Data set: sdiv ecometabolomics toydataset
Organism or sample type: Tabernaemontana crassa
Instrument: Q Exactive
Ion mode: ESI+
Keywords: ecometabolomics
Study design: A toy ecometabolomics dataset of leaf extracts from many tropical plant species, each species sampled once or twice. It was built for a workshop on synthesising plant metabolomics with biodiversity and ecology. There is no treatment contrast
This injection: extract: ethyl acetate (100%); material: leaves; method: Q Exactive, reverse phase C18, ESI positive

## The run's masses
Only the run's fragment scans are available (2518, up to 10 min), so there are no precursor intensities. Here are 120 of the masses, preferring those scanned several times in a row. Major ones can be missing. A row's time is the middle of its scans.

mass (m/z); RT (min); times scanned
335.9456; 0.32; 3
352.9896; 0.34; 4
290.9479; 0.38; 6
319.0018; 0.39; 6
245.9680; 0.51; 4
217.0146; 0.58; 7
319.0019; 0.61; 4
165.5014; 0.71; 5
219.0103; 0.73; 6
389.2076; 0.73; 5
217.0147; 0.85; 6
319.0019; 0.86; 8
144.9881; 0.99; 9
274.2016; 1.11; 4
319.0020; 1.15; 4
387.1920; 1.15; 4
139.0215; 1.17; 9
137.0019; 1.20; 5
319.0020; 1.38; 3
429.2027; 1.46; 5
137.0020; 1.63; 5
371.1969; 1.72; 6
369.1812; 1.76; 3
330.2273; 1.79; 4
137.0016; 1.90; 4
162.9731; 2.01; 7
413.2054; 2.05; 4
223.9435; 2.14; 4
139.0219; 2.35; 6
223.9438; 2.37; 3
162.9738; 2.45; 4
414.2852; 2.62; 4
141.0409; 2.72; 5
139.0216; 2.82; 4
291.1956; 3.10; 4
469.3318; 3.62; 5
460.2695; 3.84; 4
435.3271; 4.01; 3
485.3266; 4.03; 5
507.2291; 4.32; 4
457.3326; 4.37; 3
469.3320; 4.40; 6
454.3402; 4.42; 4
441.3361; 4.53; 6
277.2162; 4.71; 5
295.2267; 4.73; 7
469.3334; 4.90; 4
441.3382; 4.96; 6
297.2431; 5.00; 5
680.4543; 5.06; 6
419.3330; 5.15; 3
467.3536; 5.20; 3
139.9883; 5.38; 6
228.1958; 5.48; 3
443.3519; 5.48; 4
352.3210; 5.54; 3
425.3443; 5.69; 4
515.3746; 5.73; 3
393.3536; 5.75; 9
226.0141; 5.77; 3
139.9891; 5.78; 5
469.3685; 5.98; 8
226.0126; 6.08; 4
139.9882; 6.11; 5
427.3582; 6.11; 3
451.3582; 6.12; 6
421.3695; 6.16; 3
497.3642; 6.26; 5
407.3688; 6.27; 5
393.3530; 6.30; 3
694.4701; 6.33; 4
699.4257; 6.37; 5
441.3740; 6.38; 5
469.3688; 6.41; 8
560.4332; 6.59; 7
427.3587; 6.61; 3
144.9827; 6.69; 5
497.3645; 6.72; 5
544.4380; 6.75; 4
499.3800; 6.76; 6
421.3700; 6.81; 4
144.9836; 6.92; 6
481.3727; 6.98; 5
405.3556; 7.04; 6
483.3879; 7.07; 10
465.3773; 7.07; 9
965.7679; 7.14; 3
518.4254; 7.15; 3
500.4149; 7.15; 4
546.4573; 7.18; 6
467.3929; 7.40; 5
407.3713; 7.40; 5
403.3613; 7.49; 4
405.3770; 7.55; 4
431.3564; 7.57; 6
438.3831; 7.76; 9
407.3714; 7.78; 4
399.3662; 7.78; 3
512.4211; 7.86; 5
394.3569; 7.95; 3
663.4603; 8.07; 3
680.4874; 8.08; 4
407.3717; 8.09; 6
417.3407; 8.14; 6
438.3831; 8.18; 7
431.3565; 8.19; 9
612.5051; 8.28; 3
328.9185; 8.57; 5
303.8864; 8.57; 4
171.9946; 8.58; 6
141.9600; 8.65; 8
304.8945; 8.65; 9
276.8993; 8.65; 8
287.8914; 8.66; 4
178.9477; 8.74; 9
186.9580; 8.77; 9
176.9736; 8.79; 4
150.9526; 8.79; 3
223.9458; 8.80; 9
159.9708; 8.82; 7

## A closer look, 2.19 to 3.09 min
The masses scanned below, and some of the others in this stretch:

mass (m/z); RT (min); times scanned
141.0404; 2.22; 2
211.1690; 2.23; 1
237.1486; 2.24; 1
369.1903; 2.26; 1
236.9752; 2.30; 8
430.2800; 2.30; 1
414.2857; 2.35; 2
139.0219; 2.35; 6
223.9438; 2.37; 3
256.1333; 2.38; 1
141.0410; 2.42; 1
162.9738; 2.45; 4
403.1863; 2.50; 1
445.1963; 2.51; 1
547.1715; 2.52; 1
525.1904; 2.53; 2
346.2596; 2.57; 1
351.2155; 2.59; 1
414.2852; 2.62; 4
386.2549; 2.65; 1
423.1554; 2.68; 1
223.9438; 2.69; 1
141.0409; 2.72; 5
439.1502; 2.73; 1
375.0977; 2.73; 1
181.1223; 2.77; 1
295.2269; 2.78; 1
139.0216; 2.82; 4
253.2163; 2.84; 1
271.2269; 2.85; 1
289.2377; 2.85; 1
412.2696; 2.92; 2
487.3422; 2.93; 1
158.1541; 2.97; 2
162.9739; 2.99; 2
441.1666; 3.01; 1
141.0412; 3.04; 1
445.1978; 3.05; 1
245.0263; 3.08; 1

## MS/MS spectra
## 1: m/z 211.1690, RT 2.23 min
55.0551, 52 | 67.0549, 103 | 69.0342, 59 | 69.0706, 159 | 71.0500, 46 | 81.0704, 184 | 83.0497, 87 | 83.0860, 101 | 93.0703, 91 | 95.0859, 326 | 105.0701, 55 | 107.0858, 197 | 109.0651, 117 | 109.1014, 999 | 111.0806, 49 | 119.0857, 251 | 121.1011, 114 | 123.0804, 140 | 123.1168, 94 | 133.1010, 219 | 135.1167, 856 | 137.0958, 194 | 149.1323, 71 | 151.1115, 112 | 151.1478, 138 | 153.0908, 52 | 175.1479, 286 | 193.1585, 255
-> Likely formula C13H22O2 ([M+H]+, ion C13H23O2+).
Fragment ions:
55.0551: C4H7+ (loss of C9H16O2)
67.0549: C5H7+ (loss of C8H16O2)
69.0342: C4H5O+ (loss of C9H18O)
69.0706: C5H9+ (loss of C8H14O2)
71.0500: C4H7O+ (loss of C9H16O)
81.0704: C6H9+ (loss of C7H14O2)
83.0497: C5H7O+ (loss of C8H16O)
83.0860: C6H11+ (loss of C7H12O2)
93.0703: C7H9+ (loss of C6H14O2)
95.0859: C7H11+ (loss of C6H12O2)
105.0701: C8H9+
107.0858: C8H11+ (loss of C5H12O2)
109.0651: C7H9O+ (loss of C6H14O)
109.1014: C8H13+ (loss of C5H10O2)
111.0806: C7H11O+ (loss of C6H12O)
123.0804: C8H11O+ (loss of C5H12O)
123.1168: C9H15+ (loss of C4H8O2)
133.1010: C10H13+
135.1167: C10H15+ (loss of C3H8O2)
137.0958: C9H13O+ (loss of C4H10O)
149.1323: C11H17+ (loss of C2H6O2)
151.1115: C10H15O+ (loss of C3H8O)
151.1478: C11H19+ (loss of C2H4O2)
153.0908: C9H13O2+ (loss of C4H10)
175.1479: C13H19+ (loss of 2 H2O)
193.1585: C13H21O+ (loss of H2O)

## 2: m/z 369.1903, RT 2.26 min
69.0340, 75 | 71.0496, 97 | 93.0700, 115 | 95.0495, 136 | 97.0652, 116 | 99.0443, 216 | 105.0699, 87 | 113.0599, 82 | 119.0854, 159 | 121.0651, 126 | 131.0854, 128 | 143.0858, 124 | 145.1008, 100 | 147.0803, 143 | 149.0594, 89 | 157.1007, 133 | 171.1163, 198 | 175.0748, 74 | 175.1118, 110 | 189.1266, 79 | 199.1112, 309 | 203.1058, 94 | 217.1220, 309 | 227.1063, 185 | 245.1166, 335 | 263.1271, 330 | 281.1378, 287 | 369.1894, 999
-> Likely formula C19H28O7 ([M+H]+, ion C19H29O7+). Class: Prenol lipids.
Fragment ions:
69.0340: C4H5O+
71.0496: C4H7O+
93.0700: C7H9+
95.0495: C6H7O+
97.0652: C6H9O+
99.0443: C5H7O2+
105.0699: C8H9+
113.0599: C6H9O2+
119.0854: C9H11+
121.0651: C8H9O+
131.0854: C10H11+
143.0858: C11H11+
145.1008: C11H13+
147.0803: C10H11O+
149.0594: C9H9O2+
157.1007: C12H13+
171.1163: C13H15+ (loss of C6H14O7)
175.0748: C11H11O2+ (loss of C8H18O5)
175.1118: C12H15O+ (loss of C7H14O6)
189.1266: C13H17O+ (loss of C6H12O6)
199.1112: C14H15O+
203.1058: C13H15O2+ (loss of C6H14O5)
217.1220: C14H17O2+ (loss of C5H12O5)
263.1271: C15H19O4+ (loss of C4H10O3)
281.1378: C15H21O5+ (loss of C4H8O2)
369.1894: precursor

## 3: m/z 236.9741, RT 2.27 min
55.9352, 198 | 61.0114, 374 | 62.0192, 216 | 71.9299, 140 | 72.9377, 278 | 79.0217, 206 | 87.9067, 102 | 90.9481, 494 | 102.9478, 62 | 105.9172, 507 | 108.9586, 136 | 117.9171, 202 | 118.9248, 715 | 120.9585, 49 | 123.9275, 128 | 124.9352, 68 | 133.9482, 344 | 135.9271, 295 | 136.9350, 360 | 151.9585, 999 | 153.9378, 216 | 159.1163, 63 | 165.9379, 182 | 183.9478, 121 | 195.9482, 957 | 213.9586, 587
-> Likely inorganic or metal-containing ion.

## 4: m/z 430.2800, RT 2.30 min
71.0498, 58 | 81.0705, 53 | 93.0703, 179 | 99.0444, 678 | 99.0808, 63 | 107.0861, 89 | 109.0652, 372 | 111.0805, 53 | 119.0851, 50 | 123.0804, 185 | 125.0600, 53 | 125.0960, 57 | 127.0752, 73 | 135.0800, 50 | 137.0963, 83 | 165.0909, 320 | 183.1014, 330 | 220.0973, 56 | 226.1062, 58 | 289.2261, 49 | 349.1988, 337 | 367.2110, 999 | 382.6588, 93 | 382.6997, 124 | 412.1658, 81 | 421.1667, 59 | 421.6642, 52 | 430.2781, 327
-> By mass alone: 107.0861 C8H11+, 93.0703 C7H9+, 81.0705 C6H9+. Candidate ion formulas, none certain: C22H40NO7+ 0.36.

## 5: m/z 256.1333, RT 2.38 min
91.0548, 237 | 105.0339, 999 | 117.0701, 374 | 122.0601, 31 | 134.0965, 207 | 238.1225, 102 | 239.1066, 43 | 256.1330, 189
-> Likely formula C16H17NO2 ([M+H]+, ion C16H18NO2+). Class: Benzene and substituted derivatives.
Structure candidates for C16H17NO2 [M+H]+, most likely first:
0.34 N-Benzoyl-L-phenylalaninol, O=C(NC(CO)Cc1ccccc1)c1ccccc1
0.66 not listed
Fragment ions:
91.0548: C7H7+ (loss of C9H11NO2)
105.0339: C7H5O+ (loss of C9H13NO)
117.0701: C9H9+ (loss of C7H9NO2)
134.0965: C9H12N+ (loss of C7H6O2)
238.1225: C16H16NO+ (loss of H2O)
239.1066: C16H15O2+ (loss of NH3)
256.1330: precursor

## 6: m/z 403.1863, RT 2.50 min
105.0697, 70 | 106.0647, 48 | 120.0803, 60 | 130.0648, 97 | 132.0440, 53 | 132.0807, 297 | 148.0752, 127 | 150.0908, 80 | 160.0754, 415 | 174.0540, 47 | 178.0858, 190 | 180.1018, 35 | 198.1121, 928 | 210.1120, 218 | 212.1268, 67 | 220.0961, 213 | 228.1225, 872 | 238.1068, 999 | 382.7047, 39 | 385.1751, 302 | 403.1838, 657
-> Best ion formula, uncertain: C21H27N2O6+.
Fragment ions:
105.0697: C8H9+
106.0647: C7H8N+
120.0803: C8H10N+
130.0648: C9H8N+
132.0440: C8H6NO+
132.0807: C9H10N+
148.0752: C9H10NO+
150.0908: C9H12NO+
160.0754: C10H10NO+
174.0540: C10H8NO2+
178.0858: C10H12NO2+
198.1121: C10H16NO3+
210.1120: C11H16NO3+ (loss of C10H11NO3)
220.0961: C12H14NO3+ (loss of C9H13NO3)
228.1225: C11H18NO4+ (loss of C10H9NO2)
238.1068: C12H16NO4+ (loss of C9H11NO2)
385.1751: C21H25N2O5+ (loss of H2O)
403.1838: precursor

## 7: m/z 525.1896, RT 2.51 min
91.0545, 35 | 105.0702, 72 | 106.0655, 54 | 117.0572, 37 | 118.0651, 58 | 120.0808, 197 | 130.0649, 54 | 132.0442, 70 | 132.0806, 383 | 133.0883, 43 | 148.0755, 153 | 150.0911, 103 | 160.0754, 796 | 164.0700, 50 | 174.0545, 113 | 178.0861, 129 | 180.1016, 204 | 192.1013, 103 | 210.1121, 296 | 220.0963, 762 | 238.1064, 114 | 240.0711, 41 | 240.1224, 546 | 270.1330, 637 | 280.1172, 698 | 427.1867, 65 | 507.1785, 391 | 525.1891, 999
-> Mass differences fit H2O to 507.1785. By mass alone: 106.0655 C7H8N+, 105.0702 C8H9+. Candidate ion formulas, none certain: C27H29N2O9+ 0.10.

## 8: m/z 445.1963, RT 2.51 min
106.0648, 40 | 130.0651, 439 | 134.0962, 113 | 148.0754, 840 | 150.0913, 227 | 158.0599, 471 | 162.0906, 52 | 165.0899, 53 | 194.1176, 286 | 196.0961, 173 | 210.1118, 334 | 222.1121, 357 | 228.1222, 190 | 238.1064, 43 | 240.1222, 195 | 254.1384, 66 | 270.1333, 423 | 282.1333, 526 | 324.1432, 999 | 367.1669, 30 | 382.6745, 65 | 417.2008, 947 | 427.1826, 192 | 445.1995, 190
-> Mass differences fit CO to 417.2008. Candidate ion formulas, none certain: C23H29N2O7+ 0.46; C21H30N2NaO7+ 0.14.

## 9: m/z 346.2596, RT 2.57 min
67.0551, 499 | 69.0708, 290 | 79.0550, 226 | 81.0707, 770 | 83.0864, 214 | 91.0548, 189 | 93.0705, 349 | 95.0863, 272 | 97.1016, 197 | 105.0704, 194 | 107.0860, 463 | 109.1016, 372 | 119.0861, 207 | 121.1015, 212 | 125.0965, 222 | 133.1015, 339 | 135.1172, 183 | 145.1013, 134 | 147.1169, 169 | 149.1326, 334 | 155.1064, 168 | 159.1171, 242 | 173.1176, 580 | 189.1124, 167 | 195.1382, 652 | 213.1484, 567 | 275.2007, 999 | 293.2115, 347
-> Likely formula C18H32O5 ([M+NH4]+, ion C18H36NO5+). Class: Fatty Acyls.
Fragment ions:
67.0551: C5H7+
69.0708: C5H9+
79.0550: C6H7+
81.0707: C6H9+
83.0864: C6H11+
91.0548: C7H7+
93.0705: C7H9+
95.0863: C7H11+
97.1016: C7H13+
105.0704: C8H9+
107.0860: C8H11+
109.1016: C8H13+
119.0861: C9H11+
125.0965: C8H13O+
133.1015: C10H13+
135.1172: C10H15+
145.1013: C11H13+
147.1169: C11H15+
149.1326: C11H17+
155.1064: C9H15O2+ (loss of C9H21NO3)
159.1171: C12H15+
173.1176: C9H17O3+ (loss of C9H19NO2)
189.1124: C9H17O4+ (loss of C9H19NO)
213.1484: C12H21O3+ (loss of C6H15NO2)
275.2007: C18H27O2+
293.2115: C18H29O3+ (loss of 2 H2O + NH3)

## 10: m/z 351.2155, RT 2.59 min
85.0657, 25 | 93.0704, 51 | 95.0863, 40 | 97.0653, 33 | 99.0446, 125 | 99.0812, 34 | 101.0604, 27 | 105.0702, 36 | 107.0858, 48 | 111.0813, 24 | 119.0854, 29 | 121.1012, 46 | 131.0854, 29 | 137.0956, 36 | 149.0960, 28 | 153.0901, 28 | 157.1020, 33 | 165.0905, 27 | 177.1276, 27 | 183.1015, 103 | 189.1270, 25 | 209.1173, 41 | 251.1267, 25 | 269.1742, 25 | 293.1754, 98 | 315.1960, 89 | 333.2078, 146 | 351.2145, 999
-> Appears at about the same time as scan 9, and together they fit one molecule, C18H32O5, as [M+NH4]+ there and [M+Na]+ here. That would make the ion C18H32NaO5+.
Fragment ions:
85.0657: C5H9O+
93.0704: C7H9+
95.0863: C7H11+
97.0653: C6H9O+
99.0446: C5H7O2+
99.0812: C6H11O+
101.0604: C5H9O2+
105.0702: C8H9+
107.0858: C8H11+
111.0813: C7H11O+
119.0854: C9H11+
131.0854: C10H11+
149.0960: C10H13O+
157.1020: C12H13+
177.1276: C12H17O+
251.1267: C12H20NaO4+ (loss of C6H12O)
333.2078: C18H30NaO4+ (loss of H2O)
351.2145: precursor

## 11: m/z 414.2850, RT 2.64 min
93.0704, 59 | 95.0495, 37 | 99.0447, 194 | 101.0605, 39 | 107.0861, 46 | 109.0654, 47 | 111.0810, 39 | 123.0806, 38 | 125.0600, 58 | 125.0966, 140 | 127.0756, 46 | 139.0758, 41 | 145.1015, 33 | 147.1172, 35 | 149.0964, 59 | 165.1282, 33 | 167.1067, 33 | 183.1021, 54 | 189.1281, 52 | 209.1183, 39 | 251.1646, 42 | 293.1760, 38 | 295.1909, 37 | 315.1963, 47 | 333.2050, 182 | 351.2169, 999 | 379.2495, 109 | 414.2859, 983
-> Best ion formula, uncertain: C22H40NO6+. This spectrum alone may not be enough to confirm it.
Structure candidates for C22H36O6 [M+NH4]+, most likely first:
0.34 CC(C)(C)c1cc(CCC(=O)OCC(CO)(CO)CO)cc(C(C)(C)C)c1O
0.66 not listed
Fragment ions:
93.0704: C7H9+
99.0447: C5H7O2+
107.0861: C8H11+
109.0654: C7H9O+
125.0600: C7H9O2+
125.0966: C8H13O+
127.0756: C7H11O2+
139.0758: C8H11O2+
149.0964: C10H13O+
183.1021: C10H15O3+
189.1281: C13H17O+
251.1646: C15H23O3+ (loss of C7H17NO3)
315.1963: C20H27O3+
333.2050: C20H29O4+
351.2169: C20H31O5+
379.2495: C22H35O5+ (loss of H2O + NH3)
414.2859: precursor

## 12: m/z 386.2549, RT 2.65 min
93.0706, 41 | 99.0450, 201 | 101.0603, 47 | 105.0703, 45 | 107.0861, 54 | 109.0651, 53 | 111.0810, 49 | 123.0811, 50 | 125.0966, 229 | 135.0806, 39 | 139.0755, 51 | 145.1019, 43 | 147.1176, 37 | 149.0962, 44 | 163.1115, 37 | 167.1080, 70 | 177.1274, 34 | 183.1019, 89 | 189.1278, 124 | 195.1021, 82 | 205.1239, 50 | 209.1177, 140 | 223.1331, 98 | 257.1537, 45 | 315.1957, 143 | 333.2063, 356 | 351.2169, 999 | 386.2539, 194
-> Best ion formula, uncertain: C20H36NO6+.
Fragment ions:
93.0706: C7H9+
99.0450: C5H7O2+
101.0603: C5H9O2+
105.0703: C8H9+
107.0861: C8H11+
109.0651: C7H9O+
111.0810: C7H11O+
123.0811: C8H11O+
125.0966: C8H13O+
139.0755: C8H11O2+
145.1019: C11H13+
149.0962: C10H13O+
167.1080: C10H15O2+
183.1019: C10H15O3+
189.1278: C13H17O+
195.1021: C11H15O3+ (loss of C9H21NO3)
205.1239: C13H17O2+
209.1177: C12H17O3+ (loss of C8H19NO3)
223.1331: C13H19O3+ (loss of C7H17NO3)
257.1537: C17H21O2+
315.1957: C20H27O3+
333.2063: C20H29O4+ (loss of 2 H2O + NH3)
351.2169: C20H31O5+ (loss of H2O + NH3)
386.2539: precursor

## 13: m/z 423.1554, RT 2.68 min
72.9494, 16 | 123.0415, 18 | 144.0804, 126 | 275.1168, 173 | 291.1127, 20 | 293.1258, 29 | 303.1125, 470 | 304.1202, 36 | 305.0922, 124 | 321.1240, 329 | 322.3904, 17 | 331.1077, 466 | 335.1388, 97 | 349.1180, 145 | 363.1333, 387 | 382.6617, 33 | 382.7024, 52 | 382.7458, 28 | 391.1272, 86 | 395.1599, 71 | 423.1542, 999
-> Likely formula C23H22N2O6 ([M+H]+, ion C23H23N2O6+).
Fragment ions:
144.0804: C10H10N+
291.1127: C18H15N2O2+ (loss of C5H8O4)
303.1125: C19H15N2O2+ (loss of C4H8O4)
304.1202: C16H18NO5+ (loss of C7H5NO)
305.0922: C18H13N2O3+ (loss of C5H10O3)
321.1240: C19H17N2O3+ (loss of C4H6O3)
331.1077: C20H15N2O3+ (loss of C3H8O3)
335.1388: C20H19N2O3+ (loss of C3H4O3)
349.1180: C20H17N2O4+ (loss of C3H6O2)
363.1333: C21H19N2O4+ (loss of C2H4O2)
391.1272: C22H19N2O5+ (loss of CH4O)
395.1599: C22H23N2O5+ (loss of CO)
423.1542: precursor

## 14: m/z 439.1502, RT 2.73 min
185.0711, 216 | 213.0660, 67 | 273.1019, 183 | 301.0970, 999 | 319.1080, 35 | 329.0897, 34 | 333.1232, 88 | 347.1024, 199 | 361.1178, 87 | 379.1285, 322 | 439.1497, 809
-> Mass differences fit C2H4O2 to 379.1285. Candidate ion formulas, none certain: C23H23N2O7+ 0.19.

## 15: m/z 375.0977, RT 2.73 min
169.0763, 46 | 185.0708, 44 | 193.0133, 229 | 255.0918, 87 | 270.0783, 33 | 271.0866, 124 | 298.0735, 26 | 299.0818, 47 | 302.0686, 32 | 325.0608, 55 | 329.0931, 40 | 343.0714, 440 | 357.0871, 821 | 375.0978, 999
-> Best ion formula, uncertain: C21H15N2O5+.
Structure candidates for C21H14N2O5 [M+H]+, most likely first:
0.17 N=c1ccc2c(-c3ccc(C(=O)O)cc3C(=O)O)c3ccc(N)cc3oc-2c1
0.06 2-(3-amino-6-iminoxanthen-9-yl)terephthalic acid, N=c1ccc2c(-c3cc(C(=O)O)ccc3C(=O)O)c3ccc(N)cc3oc-2c1
0.77 not listed
Fragment ions:
169.0763: C11H9N2+
185.0708: C11H9N2O+ (loss of C10H6O4)
193.0133: C9H5O5+ (loss of C12H10N2)
255.0918: C18H11N2+ (loss of C3H4O5)
270.0783: C15H12NO4+ (loss of C6H3NO)
271.0866: C18H11N2O+ (loss of C3H4O4)
299.0818: C19H11N2O2+ (loss of C2H4O3)
329.0931: C20H13N2O3+ (loss of CH2O2)
343.0714: C20H11N2O4+ (loss of CH4O)
357.0871: C21H13N2O4+ (loss of H2O)
375.0978: precursor

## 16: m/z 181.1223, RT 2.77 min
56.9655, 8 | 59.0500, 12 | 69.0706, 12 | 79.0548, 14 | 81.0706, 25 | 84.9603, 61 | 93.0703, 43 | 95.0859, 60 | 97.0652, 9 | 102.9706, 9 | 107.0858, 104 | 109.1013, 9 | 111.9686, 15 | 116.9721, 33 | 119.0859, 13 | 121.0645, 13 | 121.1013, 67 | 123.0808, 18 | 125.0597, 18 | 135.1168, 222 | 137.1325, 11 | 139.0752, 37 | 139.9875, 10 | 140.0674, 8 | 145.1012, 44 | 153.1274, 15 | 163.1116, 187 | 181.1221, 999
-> Level 2: Dihydroactinidiolide | C11H16O2 | [M+H]+ | CC1(C)CCCC2(C)OC(=O)C=C12. Compound class: Organoheterocyclic compounds / Benzofurans.
Fragment ions:
59.0500: C3H7O+ (loss of C8H10O)
69.0706: C5H9+ (loss of C6H8O2)
79.0548: C6H7+ (loss of C5H10O2)
81.0706: C6H9+ (loss of C5H8O2)
93.0703: C7H9+ (loss of C4H8O2)
95.0859: C7H11+ (loss of C4H6O2)
97.0652: C6H9O+ (loss of C5H8O)
107.0858: C8H11+ (loss of C3H6O2)
109.1013: C8H13+ (loss of C3H4O2)
119.0859: C9H11+ (loss of C2H6O2)
121.0645: C8H9O+ (loss of C3H8O)
123.0808: C8H11O+ (loss of C3H6O)
125.0597: C7H9O2+ (loss of C4H8)
135.1168: C10H15+ (loss of CH2O2)
137.1325: C10H17+ (loss of CO2)
139.0752: C8H11O2+ (loss of C3H6)
145.1012: C11H13+ (loss of 2 H2O)
153.1274: C10H17O+ (loss of CO)
163.1116: C11H15O+ (loss of H2O)
181.1221: precursor

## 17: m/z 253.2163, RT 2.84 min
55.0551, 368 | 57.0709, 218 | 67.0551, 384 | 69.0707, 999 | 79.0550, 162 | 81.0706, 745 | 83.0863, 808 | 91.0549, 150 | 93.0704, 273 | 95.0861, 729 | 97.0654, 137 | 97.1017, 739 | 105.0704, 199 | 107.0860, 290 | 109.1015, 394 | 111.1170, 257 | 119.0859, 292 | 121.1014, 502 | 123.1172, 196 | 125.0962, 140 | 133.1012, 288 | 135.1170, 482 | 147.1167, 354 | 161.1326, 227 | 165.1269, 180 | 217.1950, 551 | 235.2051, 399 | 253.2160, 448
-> Ion formula C16H29O2+; adduct and structure open. Class: Fatty Acyls.
Fragment ions:
55.0551: C4H7+ (loss of C12H22O2)
57.0709: C4H9+ (loss of C12H20O2)
67.0551: C5H7+ (loss of C11H22O2)
69.0707: C5H9+ (loss of C11H20O2)
79.0550: C6H7+ (loss of C10H22O2)
81.0706: C6H9+ (loss of C10H20O2)
83.0863: C6H11+ (loss of C10H18O2)
91.0549: C7H7+
93.0704: C7H9+ (loss of C9H20O2)
95.0861: C7H11+ (loss of C9H18O2)
97.0654: C6H9O+ (loss of C10H20O)
97.1017: C7H13+ (loss of C9H16O2)
105.0704: C8H9+
107.0860: C8H11+ (loss of C8H18O2)
109.1015: C8H13+ (loss of C8H16O2)
111.1170: C8H15+ (loss of C8H14O2)
119.0859: C9H11+
123.1172: C9H15+ (loss of C7H14O2)
125.0962: C8H13O+ (loss of C8H16O)
133.1012: C10H13+
135.1170: C10H15+ (loss of C6H14O2)
165.1269: C11H17O+ (loss of C5H12O)
217.1950: C16H25+ (loss of 2 H2O)
235.2051: C16H27O+ (loss of H2O)
253.2160: precursor

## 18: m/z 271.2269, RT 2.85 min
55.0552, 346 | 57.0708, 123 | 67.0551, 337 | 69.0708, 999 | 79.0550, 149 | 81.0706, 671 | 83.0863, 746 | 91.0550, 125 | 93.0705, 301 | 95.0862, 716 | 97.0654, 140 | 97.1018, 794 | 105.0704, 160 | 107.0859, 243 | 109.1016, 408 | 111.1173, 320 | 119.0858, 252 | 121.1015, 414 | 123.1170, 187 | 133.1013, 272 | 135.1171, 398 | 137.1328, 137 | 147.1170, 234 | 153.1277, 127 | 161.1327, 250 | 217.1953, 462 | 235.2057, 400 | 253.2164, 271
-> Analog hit: FA 16:1 | [M+H]+ | delta +15.9949 | +O. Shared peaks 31, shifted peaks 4. Ion C16H31O3+, neutral C16H30O3. Likely change: an extra oxygen (hydroxylated or oxidized form). The link is tentative.
Fragment ions:
55.0552: C4H7+
57.0708: C4H9+
67.0551: C5H7+
69.0708: C5H9+
79.0550: C6H7+
81.0706: C6H9+ (loss of C10H22O3)
83.0863: C6H11+ (loss of C10H20O3)
91.0550: C7H7+
93.0705: C7H9+
95.0862: C7H11+ (loss of C9H20O3)
97.0654: C6H9O+ (loss of C10H22O2)
97.1018: C7H13+ (loss of C9H18O3)
107.0859: C8H11+
109.1016: C8H13+ (loss of C8H18O3)
111.1173: C8H15+ (loss of C8H16O3)
123.1170: C9H15+ (loss of C7H16O3)
135.1171: C10H15+
137.1328: C10H17+ (loss of C6H14O3)
153.1277: C10H17O+ (loss of C6H14O2)
235.2057: C16H27O+ (loss of 2 H2O)
253.2164: C16H29O2+ (loss of H2O)

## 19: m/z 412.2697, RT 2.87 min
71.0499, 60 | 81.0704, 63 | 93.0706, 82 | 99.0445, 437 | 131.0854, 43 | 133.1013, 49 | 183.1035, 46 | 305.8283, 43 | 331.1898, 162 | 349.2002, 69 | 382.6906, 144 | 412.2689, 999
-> Best ion formula, uncertain: C22H38NO6+.
Fragment ions:
71.0499: C4H7O+
81.0704: C6H9+
93.0706: C7H9+
99.0445: C5H7O2+
131.0854: C10H11+
133.1013: C10H13+
183.1035: C10H15O3+
331.1898: C20H27O4+
349.2002: C20H29O5+
412.2689: precursor

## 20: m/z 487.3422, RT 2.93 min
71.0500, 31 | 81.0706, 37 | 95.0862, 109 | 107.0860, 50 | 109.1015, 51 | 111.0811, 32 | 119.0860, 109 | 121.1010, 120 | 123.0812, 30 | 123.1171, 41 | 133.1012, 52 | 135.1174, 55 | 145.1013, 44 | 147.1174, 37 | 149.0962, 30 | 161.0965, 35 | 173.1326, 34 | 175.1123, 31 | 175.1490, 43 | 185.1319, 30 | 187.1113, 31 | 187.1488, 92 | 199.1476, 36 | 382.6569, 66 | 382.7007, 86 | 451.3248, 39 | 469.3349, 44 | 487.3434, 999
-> Likely formula C30H46O5 ([M+H]+, ion C30H47O5+).
Fragment ions:
71.0500: C4H7O+
81.0706: C6H9+
95.0862: C7H11+
107.0860: C8H11+
109.1015: C8H13+
111.0811: C7H11O+
119.0860: C9H11+
123.0812: C8H11O+
123.1171: C9H15+
133.1012: C10H13+
135.1174: C10H15+
145.1013: C11H13+
147.1174: C11H15+
149.0962: C10H13O+
161.0965: C11H13O+
173.1326: C13H17+
175.1123: C12H15O+
175.1490: C13H19+
185.1319: C14H17+
187.1113: C13H15O+
187.1488: C14H19+
199.1476: C15H19+
451.3248: C30H43O3+ (loss of 2 H2O)
469.3349: C30H45O4+ (loss of H2O)
487.3434: precursor

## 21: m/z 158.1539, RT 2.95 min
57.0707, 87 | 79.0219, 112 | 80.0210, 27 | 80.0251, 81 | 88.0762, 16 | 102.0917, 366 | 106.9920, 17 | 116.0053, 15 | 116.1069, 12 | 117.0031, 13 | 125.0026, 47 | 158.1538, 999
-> Likely formula C9H19NO ([M+H]+, ion C9H20NO+).
Fragment ions:
57.0707: C4H9+ (loss of C5H11NO)
88.0762: C4H10NO+ (loss of C5H10)
102.0917: C5H12NO+ (loss of C4H8)
158.1538: precursor

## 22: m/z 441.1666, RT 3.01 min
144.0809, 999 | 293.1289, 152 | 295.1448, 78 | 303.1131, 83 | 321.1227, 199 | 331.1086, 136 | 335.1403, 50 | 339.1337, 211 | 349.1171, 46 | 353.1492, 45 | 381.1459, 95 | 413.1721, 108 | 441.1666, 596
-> Likely formula C23H24N2O7 ([M+H]+, ion C23H25N2O7+).
Structure candidates for C23H24N2O7 [M+H]+, most likely first:
0.08 COC(=O)CN1C(=O)C2(C(C(=O)OC)=C(N)OC3=C2C(=O)CC(C)(C)C3)c2ccccc21
0.05 COC(=O)C1C(OC(C)=O)CCC2C(=O)N3CCc4c([nH]c5ccccc45)C(=O)C3(O)C21 (in silico)
0.87 not listed
Fragment ions:
144.0809: C10H10N+
293.1289: C18H17N2O2+ (loss of C5H8O5)
295.1448: C18H19N2O2+ (loss of C5H6O5)
303.1131: C19H15N2O2+ (loss of C4H10O5)
321.1227: C19H17N2O3+ (loss of C4H8O4)
331.1086: C20H15N2O3+
335.1403: C20H19N2O3+ (loss of C3H6O4)
339.1337: C19H19N2O4+ (loss of C4H6O3)
353.1492: C20H21N2O4+ (loss of C3H4O3)
381.1459: C21H21N2O5+ (loss of C2H4O2)
413.1721: C22H25N2O6+ (loss of CO)
441.1666: precursor

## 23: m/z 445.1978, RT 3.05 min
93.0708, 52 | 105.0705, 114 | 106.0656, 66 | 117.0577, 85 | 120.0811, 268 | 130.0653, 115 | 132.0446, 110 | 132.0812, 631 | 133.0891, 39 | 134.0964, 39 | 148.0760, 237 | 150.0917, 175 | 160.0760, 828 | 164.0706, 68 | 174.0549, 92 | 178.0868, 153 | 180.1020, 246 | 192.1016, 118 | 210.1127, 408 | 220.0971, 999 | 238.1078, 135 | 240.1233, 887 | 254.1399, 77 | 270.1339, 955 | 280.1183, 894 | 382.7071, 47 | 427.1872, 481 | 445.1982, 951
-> Best ion formula, uncertain: C23H29N2O7+.
Fragment ions:
93.0708: C7H9+
105.0705: C8H9+
106.0656: C7H8N+
120.0811: C8H10N+
130.0653: C9H8N+
132.0446: C8H6NO+
132.0812: C9H10N+
148.0760: C9H10NO+
150.0917: C9H12NO+
160.0760: C10H10NO+
164.0706: C9H10NO2+
174.0549: C10H8NO2+
178.0868: C10H12NO2+
180.1020: C10H14NO2+
192.1016: C11H14NO2+
210.1127: C11H16NO3+
220.0971: C12H14NO3+
238.1078: C12H16NO4+
240.1233: C12H18NO4+
254.1399: C13H20NO4+ (loss of C10H9NO3)
270.1339: C13H20NO5+ (loss of C10H9NO2)
280.1183: C14H18NO5+ (loss of C9H11NO2)
427.1872: C23H27N2O6+ (loss of H2O)
445.1982: precursor

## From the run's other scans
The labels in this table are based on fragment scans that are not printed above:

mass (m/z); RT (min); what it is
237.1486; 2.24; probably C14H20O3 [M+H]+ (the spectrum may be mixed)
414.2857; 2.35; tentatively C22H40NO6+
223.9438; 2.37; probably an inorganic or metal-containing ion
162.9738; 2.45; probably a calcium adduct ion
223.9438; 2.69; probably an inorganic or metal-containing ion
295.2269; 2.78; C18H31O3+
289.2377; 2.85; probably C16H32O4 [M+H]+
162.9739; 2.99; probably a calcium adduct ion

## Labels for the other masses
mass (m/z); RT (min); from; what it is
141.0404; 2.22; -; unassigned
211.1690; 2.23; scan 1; probably C13H22O2 [M+H]+
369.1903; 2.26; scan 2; probably C19H28O7 [M+H]+
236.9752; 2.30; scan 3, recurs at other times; probably an inorganic or metal-containing ion (perhaps background, or a peak's tail)
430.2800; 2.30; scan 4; unassigned
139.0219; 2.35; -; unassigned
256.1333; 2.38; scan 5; probably C16H17NO2 [M+H]+
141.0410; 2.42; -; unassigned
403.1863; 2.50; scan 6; tentatively C21H27N2O6+
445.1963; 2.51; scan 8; unassigned
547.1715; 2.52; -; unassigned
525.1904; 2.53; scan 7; unassigned
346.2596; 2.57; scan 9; probably C18H32O5 [M+NH4]+
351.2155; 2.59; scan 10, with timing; probably [M+Na]+ of the molecule that gives 346.2596 (C18H32O5)
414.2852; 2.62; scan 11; tentatively C22H40NO6+
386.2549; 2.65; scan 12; tentatively C20H36NO6+
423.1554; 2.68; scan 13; probably C23H22N2O6 [M+H]+
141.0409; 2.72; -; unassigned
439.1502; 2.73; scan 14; unassigned
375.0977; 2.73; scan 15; tentatively C21H15N2O5+
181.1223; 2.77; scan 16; putatively Dihydroactinidiolide, C11H16O2 [M+H]+
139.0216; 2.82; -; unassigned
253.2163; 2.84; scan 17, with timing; probably [M+H-2H2O]+ of the molecule that gives 289.2377 (C16H32O4)
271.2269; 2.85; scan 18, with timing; probably [M+H-H2O]+ of the molecule that gives 289.2377 (C16H32O4)
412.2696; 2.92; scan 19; tentatively C22H38NO6+
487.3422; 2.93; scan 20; probably C30H46O5 [M+H]+
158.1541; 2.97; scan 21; probably C9H19NO [M+H]+
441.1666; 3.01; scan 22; probably C23H24N2O7 [M+H]+
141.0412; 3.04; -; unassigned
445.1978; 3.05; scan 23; tentatively C23H29N2O7+
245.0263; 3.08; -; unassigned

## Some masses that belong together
- At 2.57 min, 2 masses probably come from one molecule, C18H32O5: 346.2596 [M+NH4]+ and 351.2155 [M+Na]+.
- At 2.85 min, 3 masses probably come from one molecule, C16H32O4: 289.2377 [M+H]+, 271.2269 [M+H-H2O]+ and 253.2163 [M+H-2H2O]+.